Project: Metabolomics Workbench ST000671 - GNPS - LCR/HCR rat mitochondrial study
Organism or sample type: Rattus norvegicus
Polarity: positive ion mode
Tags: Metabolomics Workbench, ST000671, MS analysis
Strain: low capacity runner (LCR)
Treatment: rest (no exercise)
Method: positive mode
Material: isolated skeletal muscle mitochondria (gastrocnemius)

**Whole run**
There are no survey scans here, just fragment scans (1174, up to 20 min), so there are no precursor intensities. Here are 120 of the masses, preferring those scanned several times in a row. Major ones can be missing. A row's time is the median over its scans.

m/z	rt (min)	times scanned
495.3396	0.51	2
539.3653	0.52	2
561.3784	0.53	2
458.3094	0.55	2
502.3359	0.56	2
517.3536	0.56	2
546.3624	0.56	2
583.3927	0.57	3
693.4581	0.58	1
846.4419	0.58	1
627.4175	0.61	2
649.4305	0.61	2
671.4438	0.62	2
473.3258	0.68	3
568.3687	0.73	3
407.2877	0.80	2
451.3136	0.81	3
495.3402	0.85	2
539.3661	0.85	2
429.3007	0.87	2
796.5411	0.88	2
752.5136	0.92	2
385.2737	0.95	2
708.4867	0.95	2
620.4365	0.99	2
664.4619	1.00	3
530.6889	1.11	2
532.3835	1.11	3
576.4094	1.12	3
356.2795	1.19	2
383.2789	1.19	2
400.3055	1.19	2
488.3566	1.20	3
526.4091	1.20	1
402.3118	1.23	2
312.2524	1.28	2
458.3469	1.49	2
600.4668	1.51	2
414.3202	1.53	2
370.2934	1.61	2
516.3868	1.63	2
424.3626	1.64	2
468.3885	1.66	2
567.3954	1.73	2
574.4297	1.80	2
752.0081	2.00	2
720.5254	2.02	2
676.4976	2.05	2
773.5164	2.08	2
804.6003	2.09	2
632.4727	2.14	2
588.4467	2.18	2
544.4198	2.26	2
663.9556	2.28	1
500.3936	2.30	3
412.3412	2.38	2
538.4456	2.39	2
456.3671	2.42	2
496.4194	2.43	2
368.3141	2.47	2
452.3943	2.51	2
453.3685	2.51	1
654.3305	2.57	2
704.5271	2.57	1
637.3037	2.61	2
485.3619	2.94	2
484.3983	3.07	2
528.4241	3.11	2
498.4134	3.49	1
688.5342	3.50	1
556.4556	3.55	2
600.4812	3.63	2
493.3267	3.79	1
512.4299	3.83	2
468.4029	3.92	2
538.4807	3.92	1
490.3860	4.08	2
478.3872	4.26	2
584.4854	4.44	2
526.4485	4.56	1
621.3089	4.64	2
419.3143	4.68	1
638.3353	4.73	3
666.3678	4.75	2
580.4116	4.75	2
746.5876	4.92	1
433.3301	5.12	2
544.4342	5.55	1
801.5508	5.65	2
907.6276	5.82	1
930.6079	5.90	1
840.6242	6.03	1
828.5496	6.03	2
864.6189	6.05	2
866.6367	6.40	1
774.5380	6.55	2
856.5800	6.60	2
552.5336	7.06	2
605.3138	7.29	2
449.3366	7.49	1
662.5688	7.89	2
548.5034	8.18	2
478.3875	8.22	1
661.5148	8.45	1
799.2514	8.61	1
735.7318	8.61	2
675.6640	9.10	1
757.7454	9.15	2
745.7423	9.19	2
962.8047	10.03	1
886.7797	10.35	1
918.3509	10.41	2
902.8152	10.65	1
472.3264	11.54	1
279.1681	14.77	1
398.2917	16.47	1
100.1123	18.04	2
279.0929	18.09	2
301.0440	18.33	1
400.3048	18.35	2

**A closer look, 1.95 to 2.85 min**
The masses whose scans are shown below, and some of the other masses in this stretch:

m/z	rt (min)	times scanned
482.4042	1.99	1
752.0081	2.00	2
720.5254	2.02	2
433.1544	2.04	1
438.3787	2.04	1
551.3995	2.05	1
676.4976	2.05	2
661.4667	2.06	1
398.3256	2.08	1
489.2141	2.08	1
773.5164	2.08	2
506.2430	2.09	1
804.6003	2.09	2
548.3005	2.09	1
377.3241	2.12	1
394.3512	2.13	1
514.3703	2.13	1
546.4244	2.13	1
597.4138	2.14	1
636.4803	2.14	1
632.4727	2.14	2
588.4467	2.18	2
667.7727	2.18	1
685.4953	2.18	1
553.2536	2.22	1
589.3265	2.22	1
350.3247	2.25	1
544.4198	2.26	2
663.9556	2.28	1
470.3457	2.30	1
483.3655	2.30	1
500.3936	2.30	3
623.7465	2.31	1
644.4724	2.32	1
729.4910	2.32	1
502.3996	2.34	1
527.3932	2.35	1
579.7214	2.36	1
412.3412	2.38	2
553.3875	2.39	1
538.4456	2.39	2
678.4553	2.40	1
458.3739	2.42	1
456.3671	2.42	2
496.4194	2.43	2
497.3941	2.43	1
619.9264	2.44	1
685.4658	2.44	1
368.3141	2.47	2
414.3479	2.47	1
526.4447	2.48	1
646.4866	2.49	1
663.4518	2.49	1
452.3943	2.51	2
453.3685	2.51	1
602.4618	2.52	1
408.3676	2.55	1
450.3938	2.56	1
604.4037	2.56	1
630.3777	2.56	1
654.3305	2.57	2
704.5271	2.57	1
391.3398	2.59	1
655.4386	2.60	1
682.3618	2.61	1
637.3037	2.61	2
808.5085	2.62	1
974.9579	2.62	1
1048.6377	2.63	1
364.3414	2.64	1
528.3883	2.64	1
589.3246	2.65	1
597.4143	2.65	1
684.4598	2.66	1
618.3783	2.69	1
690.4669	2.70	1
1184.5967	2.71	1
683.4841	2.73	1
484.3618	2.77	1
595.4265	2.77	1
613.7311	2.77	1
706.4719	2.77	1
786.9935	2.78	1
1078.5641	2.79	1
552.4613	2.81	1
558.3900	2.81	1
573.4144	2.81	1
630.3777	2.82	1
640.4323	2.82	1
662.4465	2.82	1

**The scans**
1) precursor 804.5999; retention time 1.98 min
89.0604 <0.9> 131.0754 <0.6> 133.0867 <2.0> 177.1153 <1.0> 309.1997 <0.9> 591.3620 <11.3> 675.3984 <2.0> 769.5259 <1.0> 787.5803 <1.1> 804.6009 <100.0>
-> Fragments with one fitting formula: 133.0867 C6H13O3+, 89.0604 C4H9O2+. Often a marker: 133.0867 (polyethylene glycol unit); isomers are possible. No formula scored well. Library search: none.

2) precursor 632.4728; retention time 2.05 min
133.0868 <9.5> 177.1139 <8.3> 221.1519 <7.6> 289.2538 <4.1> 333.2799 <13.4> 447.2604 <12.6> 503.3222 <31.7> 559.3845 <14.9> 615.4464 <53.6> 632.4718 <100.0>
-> Ion formula probably C34H66NO9+. Estimated probability 0.69. Class: Benzene and substituted derivatives.
Possible structures for C34H62O9 [M+NH4]+ (probability):
0.10 CC(C)(C)CC(C)(C)c1ccc(OCCOCCOCCOCCOCCOCCOCCOCCO)c(C(C)(C)C)c1 (in silico)
0.07 CC(C)(C)c1ccc(OCCOCCOCCOCCOCCOCCOCCOCCO)c(C(C)(C)C)c1C(C)(C)C
0.03 CC(C)(C)c1cc(C(C)(C)C)c(OCCOCCOCCOCCOCCOCCOCCOCCO)c(C(C)(C)C)c1 (in silico)
0.80 not listed
Peaks:
m/z 289.2538 C20H33O+
m/z 333.2799 C22H37O2+
m/z 447.2604 C22H39O9+
m/z 503.3222 C26H47O9+
m/z 559.3845 C30H55O9+
m/z 615.4464 C34H63O9+
m/z 632.4718 C34H66NO9+ precursor

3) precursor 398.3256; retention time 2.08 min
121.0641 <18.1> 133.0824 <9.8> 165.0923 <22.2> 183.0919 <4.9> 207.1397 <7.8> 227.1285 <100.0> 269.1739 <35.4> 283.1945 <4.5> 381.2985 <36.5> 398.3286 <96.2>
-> C23H44NO4+; most likely C23H40O4 as [M+NH4]+. No structure assigned. Estimated probability 0.87. Class: Benzene and substituted derivatives.
Peaks:
m/z 121.0641 C8H9O+
m/z 227.1285 C12H19O4+
m/z 269.1739 C15H25O4+
m/z 381.2985 C23H41O4+
m/z 398.3286 C23H44NO4+ precursor

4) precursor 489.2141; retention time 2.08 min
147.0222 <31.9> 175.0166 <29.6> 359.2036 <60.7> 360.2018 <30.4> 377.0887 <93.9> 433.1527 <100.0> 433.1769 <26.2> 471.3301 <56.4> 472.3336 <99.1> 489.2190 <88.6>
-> Ion formula probably C23H39O7P2+. Another ion of the same compound would help confirm this.

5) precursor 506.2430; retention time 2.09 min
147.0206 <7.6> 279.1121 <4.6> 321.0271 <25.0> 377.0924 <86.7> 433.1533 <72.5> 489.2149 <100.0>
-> C23H42NO7P2+; most likely C23H38O7P2 as [M+NH4]+. No structure assigned. Estimated probability 0.81.
Possible structures for C23H38O7P2 [M+NH4]+ (probability):
0.18 CC(C)(C)c1cc(C(C)(C)C)c(OP2OCC3(CO2)COP(=O)(O)OC3)c(C(C)(C)C)c1 (in silico)
0.82 not listed
Peaks:
m/z 147.0206 C5H8O3P+
m/z 279.1121 C8H25O6P2+
m/z 377.0924 C15H23O7P2+
m/z 433.1533 C19H31O7P2+
m/z 489.2149 C23H39O7P2+

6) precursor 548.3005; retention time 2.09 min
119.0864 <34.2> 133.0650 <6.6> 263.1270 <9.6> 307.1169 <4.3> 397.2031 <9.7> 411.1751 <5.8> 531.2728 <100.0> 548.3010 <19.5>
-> C33H42NO6+; most likely C33H38O6 as [M+NH4]+. No structure assigned. Estimated probability 0.90.
Peaks:
m/z 119.0864 C9H11+
m/z 133.0650 C9H9O+
m/z 263.1270 C15H19O4+
m/z 307.1169 C16H19O6+
m/z 397.2031 C24H29O5+
m/z 531.2728 C33H39O6+
m/z 548.3010 C33H42NO6+ precursor

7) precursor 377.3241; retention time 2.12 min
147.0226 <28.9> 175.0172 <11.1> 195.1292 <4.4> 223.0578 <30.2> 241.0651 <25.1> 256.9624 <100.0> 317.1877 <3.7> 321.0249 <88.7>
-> Ion formula probably C21H45O5+. A better scan would help confirm this.

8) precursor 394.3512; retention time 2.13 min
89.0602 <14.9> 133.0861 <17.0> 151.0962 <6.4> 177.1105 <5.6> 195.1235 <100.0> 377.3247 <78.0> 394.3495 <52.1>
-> Fragments with one fitting formula: 133.0861 C6H13O3+, 89.0602 C4H9O2+. Often a marker: 133.0861 (polyethylene glycol unit); isomers are possible. No formula scored well. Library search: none.

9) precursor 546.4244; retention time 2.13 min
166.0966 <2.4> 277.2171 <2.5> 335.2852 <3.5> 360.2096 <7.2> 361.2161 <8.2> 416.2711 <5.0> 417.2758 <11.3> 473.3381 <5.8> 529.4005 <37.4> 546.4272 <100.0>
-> Neutral losses: NH3 to 529.4005. No formula scored well. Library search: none.

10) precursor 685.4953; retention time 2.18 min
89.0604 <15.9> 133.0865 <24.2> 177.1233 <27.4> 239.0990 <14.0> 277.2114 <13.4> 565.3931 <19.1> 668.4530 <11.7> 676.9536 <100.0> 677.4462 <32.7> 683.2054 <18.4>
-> Fragments with one fitting formula: 133.0865 C6H13O3+, 89.0604 C4H9O2+. Often a marker: 133.0865 (polyethylene glycol unit), 89.0604 (polyethylene glycol unit); isomers are possible. No formula scored well. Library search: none.

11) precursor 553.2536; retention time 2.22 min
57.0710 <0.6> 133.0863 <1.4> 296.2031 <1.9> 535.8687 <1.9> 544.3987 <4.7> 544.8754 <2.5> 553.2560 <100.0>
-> Ion formula probably C33H38NaO6+. Another ion of the same compound would help confirm this.

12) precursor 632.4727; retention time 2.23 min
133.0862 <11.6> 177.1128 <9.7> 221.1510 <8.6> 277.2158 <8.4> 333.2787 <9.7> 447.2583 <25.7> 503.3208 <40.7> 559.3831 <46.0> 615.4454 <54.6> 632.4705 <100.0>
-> Ion formula probably C34H66NO9+. Estimated probability 0.69. Class: Benzene and substituted derivatives.
Possible structures for C34H62O9 [M+NH4]+ (probability):
0.10 CC(C)(C)CC(C)(C)c1ccc(OCCOCCOCCOCCOCCOCCOCCOCCO)c(C(C)(C)C)c1 (in silico)
0.07 CC(C)(C)c1ccc(OCCOCCOCCOCCOCCOCCOCCOCCO)c(C(C)(C)C)c1C(C)(C)C
0.03 CC(C)(C)c1cc(C(C)(C)C)c(OCCOCCOCCOCCOCCOCCOCCOCCO)c(C(C)(C)C)c1 (in silico)
0.80 not listed
Peaks:
m/z 277.2158 C18H29O2+
m/z 333.2787 C22H37O2+
m/z 447.2583 C22H39O9+
m/z 503.3208 C26H47O9+
m/z 559.3831 C30H55O9+
m/z 615.4454 C34H63O9+
m/z 632.4705 C34H66NO9+ precursor

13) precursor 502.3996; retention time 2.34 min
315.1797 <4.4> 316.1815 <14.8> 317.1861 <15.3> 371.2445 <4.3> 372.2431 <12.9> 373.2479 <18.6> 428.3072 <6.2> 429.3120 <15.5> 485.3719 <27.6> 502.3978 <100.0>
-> Ion formula probably C28H54NO6+. What was isolated is the M+2 isotope of that ion.

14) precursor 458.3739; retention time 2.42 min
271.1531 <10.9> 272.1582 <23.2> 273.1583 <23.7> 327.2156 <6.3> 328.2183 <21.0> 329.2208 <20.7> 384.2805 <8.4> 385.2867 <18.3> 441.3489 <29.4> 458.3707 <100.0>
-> Neutral losses: NH3 to 441.3489. No formula scored well. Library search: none.

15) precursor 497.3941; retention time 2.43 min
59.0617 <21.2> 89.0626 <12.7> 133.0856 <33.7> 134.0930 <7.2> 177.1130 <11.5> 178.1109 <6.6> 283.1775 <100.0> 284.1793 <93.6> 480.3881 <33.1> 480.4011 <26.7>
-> The ion is C28H53N2O5+. Another ion of the same compound would help confirm this.

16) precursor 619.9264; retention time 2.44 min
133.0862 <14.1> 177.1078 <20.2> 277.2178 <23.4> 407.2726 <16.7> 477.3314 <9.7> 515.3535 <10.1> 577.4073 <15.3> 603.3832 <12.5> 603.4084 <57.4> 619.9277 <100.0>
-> Fragments with one fitting formula: 133.0862 C6H13O3+. Often a marker: 133.0862 (polyethylene glycol unit); isomers are possible. No formula scored well. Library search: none.

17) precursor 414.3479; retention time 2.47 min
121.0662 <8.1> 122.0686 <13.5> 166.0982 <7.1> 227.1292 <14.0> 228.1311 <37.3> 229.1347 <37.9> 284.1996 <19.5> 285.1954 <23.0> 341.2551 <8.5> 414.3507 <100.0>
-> Ion formula probably C24H46NO4+. What was isolated is the M+2 isotope of that ion.

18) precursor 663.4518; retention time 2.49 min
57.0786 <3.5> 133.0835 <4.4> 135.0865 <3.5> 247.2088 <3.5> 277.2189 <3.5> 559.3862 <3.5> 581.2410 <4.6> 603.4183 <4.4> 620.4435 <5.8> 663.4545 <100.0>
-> Ion formula probably C42H64O4P+. The call may need more than this one scan.

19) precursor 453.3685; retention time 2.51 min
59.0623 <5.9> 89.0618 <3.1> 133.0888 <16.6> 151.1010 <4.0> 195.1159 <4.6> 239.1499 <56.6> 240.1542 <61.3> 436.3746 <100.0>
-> Ion formula probably C26H49N2O4+. Another ion of the same compound would help confirm this.

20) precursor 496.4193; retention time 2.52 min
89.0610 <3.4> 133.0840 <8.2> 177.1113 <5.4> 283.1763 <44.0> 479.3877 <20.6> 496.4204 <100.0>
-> C26H58NO7+; most likely C26H54O7 as [M+NH4]+. No structure assigned. A better scan would help confirm this. Estimated probability 0.73.
Possible structures for C26H54O7 [M+NH4]+ (probability):
0.37 3,6,9,12,15,18-Hexaoxadotriacontan-1-ol, CCCCCCCCCCCCCCOCCOCCOCCOCCOCCOCCO
0.63 not listed
Peaks:
m/z 283.1763 C12H27O7+
m/z 496.4204 C26H58NO7+ precursor

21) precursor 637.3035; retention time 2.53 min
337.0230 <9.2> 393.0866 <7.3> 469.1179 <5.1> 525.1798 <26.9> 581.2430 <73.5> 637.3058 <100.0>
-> Ion formula probably C33H51O8P2+. Another ion of the same compound would help confirm this. Estimated probability 0.75.
Peaks:
m/z 337.0230 C11H15O8P2+
m/z 393.0866 C15H23O8P2+
m/z 469.1179 C21H27O8P2+
m/z 525.1798 C25H35O8P2+
m/z 581.2430 C29H43O8P2+
m/z 637.3058 C33H51O8P2+ precursor

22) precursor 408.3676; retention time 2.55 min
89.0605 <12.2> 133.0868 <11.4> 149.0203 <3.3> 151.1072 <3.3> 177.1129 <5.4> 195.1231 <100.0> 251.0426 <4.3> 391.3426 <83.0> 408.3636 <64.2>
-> Neutral losses: NH3 to 391.3426. Fragments with one fitting formula: 133.0868 C6H13O3+, 89.0605 C4H9O2+. No formula scored well. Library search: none.

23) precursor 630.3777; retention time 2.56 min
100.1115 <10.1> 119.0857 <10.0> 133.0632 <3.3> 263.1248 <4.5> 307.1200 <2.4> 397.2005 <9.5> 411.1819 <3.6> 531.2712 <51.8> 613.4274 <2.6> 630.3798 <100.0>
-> Fragments with one fitting formula: 119.0857 C9H11+, 100.1115 C6H14N+. No formula scored well. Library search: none.

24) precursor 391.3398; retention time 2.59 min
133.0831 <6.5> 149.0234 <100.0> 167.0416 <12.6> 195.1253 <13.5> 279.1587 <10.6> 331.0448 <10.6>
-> Ion formula probably C22H47O5+. Another ion of the same compound would help confirm this.

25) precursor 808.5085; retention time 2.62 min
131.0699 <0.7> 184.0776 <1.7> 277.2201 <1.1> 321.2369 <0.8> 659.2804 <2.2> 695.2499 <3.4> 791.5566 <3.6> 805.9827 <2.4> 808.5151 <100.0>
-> Ion formula probably C44H75NO10P+.

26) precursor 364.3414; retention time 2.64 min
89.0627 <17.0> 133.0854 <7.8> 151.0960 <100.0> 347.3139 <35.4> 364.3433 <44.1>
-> Likely 2-[2-(2-tetradecoxyethoxy)ethoxy]ethanol, CCCCCCCCCCCCCCOCCOCCOCCO or a close isomer (C20H42O4, [M+NH4]+). Estimated probability 0.72. Class: Organooxygen compounds.
Peaks:
m/z 151.0960 C6H15O4+
m/z 364.3433 C20H46NO4+ precursor

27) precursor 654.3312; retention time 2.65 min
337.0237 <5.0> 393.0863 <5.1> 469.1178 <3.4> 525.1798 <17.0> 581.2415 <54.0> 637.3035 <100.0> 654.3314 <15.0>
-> [M+NH4]+ of C33H50O8P2; best candidate, uncertain: CC(C)(C)c1ccc(OP2(=O)OCC3(CO2)COP(=O)(Oc2ccc(C(C)(C)C)cc2C(C)(C)C)OC3)c(C(C)(C)C)c1. Estimated probability 0.63.
Possible structures for C33H50O8P2 [M+NH4]+ (probability):
0.63 CC(C)(C)c1ccc(OP2(=O)OCC3(CO2)COP(=O)(Oc2ccc(C(C)(C)C)cc2C(C)(C)C)OC3)c(C(C)(C)C)c1
0.37 not listed
Peaks:
m/z 337.0237 C11H15O8P2+
m/z 393.0863 C15H23O8P2+
m/z 525.1798 C25H35O8P2+
m/z 581.2415 C29H43O8P2+
m/z 637.3035 C33H51O8P2+
m/z 654.3314 C33H54NO8P2+ precursor

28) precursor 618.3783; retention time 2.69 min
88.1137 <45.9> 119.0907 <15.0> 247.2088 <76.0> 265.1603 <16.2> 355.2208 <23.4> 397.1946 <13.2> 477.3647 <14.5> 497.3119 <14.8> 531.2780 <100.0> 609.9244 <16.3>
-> No formula scored well. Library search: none.

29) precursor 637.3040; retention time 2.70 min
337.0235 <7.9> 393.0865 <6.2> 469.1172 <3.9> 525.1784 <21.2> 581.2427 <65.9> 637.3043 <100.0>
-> Appears at about the same time as scan 27, and the two masses fit one molecule, C33H50O8P2, as [M+NH4]+ there and [M+H]+ here. So this ion is probably C33H51O8P2+.
Peaks:
m/z 337.0235 C11H15O8P2+
m/z 393.0865 C15H23O8P2+
m/z 469.1172 C21H27O8P2+
m/z 525.1784 C25H35O8P2+
m/z 581.2427 C29H43O8P2+
m/z 637.3043 C33H51O8P2+ precursor

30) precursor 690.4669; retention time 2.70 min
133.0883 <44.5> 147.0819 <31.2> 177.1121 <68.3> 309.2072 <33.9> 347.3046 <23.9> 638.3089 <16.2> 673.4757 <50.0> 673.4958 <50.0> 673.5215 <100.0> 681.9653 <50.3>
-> Ion formula probably C36H69NO9P+. A better scan would help confirm this.

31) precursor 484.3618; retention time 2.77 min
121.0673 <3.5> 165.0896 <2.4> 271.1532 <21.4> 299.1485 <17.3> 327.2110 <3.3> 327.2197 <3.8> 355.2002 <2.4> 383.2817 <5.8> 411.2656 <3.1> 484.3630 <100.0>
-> Ranked ion formulas (unconfirmed): C27H50NO6+, score 0.42. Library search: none.

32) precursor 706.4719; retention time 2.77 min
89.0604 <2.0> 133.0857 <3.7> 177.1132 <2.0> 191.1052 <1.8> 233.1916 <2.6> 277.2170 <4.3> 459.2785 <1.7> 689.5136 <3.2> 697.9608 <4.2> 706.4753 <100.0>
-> Ion formula probably C36H68NO12+.

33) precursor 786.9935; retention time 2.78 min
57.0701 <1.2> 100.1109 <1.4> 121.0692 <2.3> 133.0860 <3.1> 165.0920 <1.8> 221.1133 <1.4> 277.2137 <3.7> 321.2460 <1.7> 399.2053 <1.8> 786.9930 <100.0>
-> Fragments with one fitting formula: 165.0920 C10H13O2+, 133.0860 C6H13O3+, 57.0701 C4H9+. Often a marker: 133.0860 (polyethylene glycol unit); isomers are possible. No formula scored well. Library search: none.

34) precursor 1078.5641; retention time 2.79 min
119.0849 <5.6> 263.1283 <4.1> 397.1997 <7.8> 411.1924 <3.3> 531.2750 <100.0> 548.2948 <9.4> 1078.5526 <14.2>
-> Ion formula probably C66H80NO12+. Another ion of the same compound would help confirm this. Some main peaks are unassigned, so the spectrum may be mixed.

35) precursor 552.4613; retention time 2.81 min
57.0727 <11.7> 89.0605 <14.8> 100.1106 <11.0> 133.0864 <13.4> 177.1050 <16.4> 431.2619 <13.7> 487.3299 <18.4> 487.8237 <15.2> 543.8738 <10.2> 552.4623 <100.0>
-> Fragments with one fitting formula: 133.0864 C6H13O3+, 89.0605 C4H9O2+. Often a marker: 133.0864 (polyethylene glycol unit), 89.0605 (polyethylene glycol unit); isomers are possible. No formula scored well. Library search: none.

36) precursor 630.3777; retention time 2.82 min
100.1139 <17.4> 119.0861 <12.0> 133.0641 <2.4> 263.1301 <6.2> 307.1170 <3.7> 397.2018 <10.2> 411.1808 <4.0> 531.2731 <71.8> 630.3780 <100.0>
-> Ranked ion formulas (unconfirmed): C39H52NO6+, score 0.52. Assuming C39H52NO6+: fragment formulas: 531.2731 C33H39O6+, 411.1808 C24H27O6+, 397.2018 C24H29O5+, 307.1170 C16H19O6+, 119.0861 C9H11+. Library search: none.

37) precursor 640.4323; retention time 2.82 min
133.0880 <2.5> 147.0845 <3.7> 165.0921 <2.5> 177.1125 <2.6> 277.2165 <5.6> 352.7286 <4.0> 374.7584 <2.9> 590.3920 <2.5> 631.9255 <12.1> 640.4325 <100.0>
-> No formula scored well. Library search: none.

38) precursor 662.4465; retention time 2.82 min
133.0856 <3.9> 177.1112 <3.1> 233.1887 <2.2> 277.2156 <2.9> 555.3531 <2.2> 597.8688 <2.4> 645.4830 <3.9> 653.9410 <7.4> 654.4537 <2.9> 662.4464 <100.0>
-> Ion formula probably C34H64NO11+. The call may need more than this one scan.

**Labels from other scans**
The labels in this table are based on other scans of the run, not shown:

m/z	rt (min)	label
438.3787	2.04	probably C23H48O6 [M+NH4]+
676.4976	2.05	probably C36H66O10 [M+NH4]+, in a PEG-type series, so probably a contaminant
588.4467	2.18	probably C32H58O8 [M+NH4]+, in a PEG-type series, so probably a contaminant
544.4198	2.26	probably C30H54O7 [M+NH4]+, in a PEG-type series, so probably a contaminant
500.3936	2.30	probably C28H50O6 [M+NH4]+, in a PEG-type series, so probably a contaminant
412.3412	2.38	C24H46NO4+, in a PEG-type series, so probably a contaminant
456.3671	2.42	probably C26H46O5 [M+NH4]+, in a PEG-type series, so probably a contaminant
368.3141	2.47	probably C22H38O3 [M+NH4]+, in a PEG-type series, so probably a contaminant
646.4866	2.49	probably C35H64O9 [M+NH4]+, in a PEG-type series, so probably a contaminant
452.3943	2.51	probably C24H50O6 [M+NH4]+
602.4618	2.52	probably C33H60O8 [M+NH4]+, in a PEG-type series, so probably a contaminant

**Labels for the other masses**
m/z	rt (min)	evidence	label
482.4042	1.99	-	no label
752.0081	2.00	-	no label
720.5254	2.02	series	likely a PEG-type polymer or detergent, in a series 44.026 Da apart in neutral mass
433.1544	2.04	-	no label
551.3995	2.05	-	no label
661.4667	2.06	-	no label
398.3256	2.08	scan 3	probably C23H40O4 [M+NH4]+, in a PEG-type series, so probably a contaminant
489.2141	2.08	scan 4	tentatively C23H39O7P2+
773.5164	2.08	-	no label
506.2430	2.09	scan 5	probably C23H38O7P2 [M+NH4]+
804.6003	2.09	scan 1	no label
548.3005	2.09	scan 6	probably C33H38O6 [M+NH4]+
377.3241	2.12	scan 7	tentatively C21H45O5+
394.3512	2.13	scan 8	no label
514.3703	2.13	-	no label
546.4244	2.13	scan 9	no label
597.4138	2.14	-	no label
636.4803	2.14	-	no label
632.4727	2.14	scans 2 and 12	tentatively C34H66NO9+, in a PEG-type series, so probably a contaminant
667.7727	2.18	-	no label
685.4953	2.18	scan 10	no label
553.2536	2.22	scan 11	tentatively C33H38NaO6+
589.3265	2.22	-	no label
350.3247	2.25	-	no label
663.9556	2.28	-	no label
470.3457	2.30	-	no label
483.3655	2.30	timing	probably [M+H]+ of the molecule that gives 500.3936 (C28H50O6), in a PEG-type series, so probably a contaminant
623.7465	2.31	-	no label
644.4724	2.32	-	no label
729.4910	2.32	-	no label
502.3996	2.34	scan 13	perhaps an isotope peak of C28H54NO6+
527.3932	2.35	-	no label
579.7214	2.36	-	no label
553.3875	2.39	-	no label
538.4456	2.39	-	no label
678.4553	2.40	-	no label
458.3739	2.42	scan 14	no label
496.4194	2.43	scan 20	probably C26H54O7 [M+NH4]+
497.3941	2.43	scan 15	probably C28H53N2O5+
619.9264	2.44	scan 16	no label
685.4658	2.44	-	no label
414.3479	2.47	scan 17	perhaps an isotope peak of C24H46NO4+
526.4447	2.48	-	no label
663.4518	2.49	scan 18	tentatively C42H64O4P+
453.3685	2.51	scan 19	tentatively C26H49N2O4+
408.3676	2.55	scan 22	no label
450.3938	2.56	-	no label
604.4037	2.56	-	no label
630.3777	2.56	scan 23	no label
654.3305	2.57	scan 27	tentatively CC(C)(C)c1ccc(OP2(=O)OCC3(CO2)COP(=O)(Oc2ccc(C(C)(C)C)cc2C(C)(C)C)OC3)c(C(C)(C)C)c1, C33H50O8P2 [M+NH4]+, usually a lab contaminant
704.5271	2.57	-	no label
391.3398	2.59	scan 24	tentatively C22H47O5+
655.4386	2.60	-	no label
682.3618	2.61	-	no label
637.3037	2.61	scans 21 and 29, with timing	probably [M+H]+ of the molecule that gives 654.3305 (C33H50O8P2), usually a lab contaminant
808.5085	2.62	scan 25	tentatively C44H75NO10P+
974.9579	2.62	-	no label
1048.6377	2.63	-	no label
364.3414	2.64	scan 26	likely 2-[2-(2-tetradecoxyethoxy)ethoxy]ethanol or an isomer, C20H42O4 [M+NH4]+, usually a lab contaminant
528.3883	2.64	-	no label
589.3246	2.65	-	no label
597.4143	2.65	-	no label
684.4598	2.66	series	likely a PEG-type polymer or detergent, in a series 44.026 Da apart in neutral mass
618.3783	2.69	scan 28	no label
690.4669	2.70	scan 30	tentatively C36H69NO9P+
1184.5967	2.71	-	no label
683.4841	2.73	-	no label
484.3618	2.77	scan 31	no label
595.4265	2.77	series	likely a PEG-type polymer or detergent, in a series 44.026 Da apart in neutral mass
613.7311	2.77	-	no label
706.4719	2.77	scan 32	tentatively C36H68NO12+, in a PEG-type series, so probably a contaminant
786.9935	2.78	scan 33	no label
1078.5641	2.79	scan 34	tentatively C66H80NO12+ (the spectrum may be mixed)
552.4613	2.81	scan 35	no label
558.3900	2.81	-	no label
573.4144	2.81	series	likely a PEG-type polymer or detergent, in a series 44.026 Da apart in neutral mass
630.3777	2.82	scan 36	no label
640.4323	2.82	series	likely a PEG-type polymer or detergent, in a series 44.026 Da apart in neutral mass
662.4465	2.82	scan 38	tentatively C34H64NO11+, in a PEG-type series, so probably a contaminant

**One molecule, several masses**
- At 2.30 min, 2 masses probably come from one molecule, C28H50O6, in a PEG-type series, so probably a contaminant: 500.3936 [M+NH4]+ and 483.3655 [M+H]+.
- At 2.57 min, 2 masses probably come from one molecule, tentatively CC(C)(C)c1ccc(OP2(=O)OCC3(CO2)COP(=O)(Oc2ccc(C(C)(C)C)cc2C(C)(C)C)OC3)c(C(C)(C)C)c1 (C33H50O8P2), usually a lab contaminant: 654.3305 [M+NH4]+ and 637.3037 [M+H]+.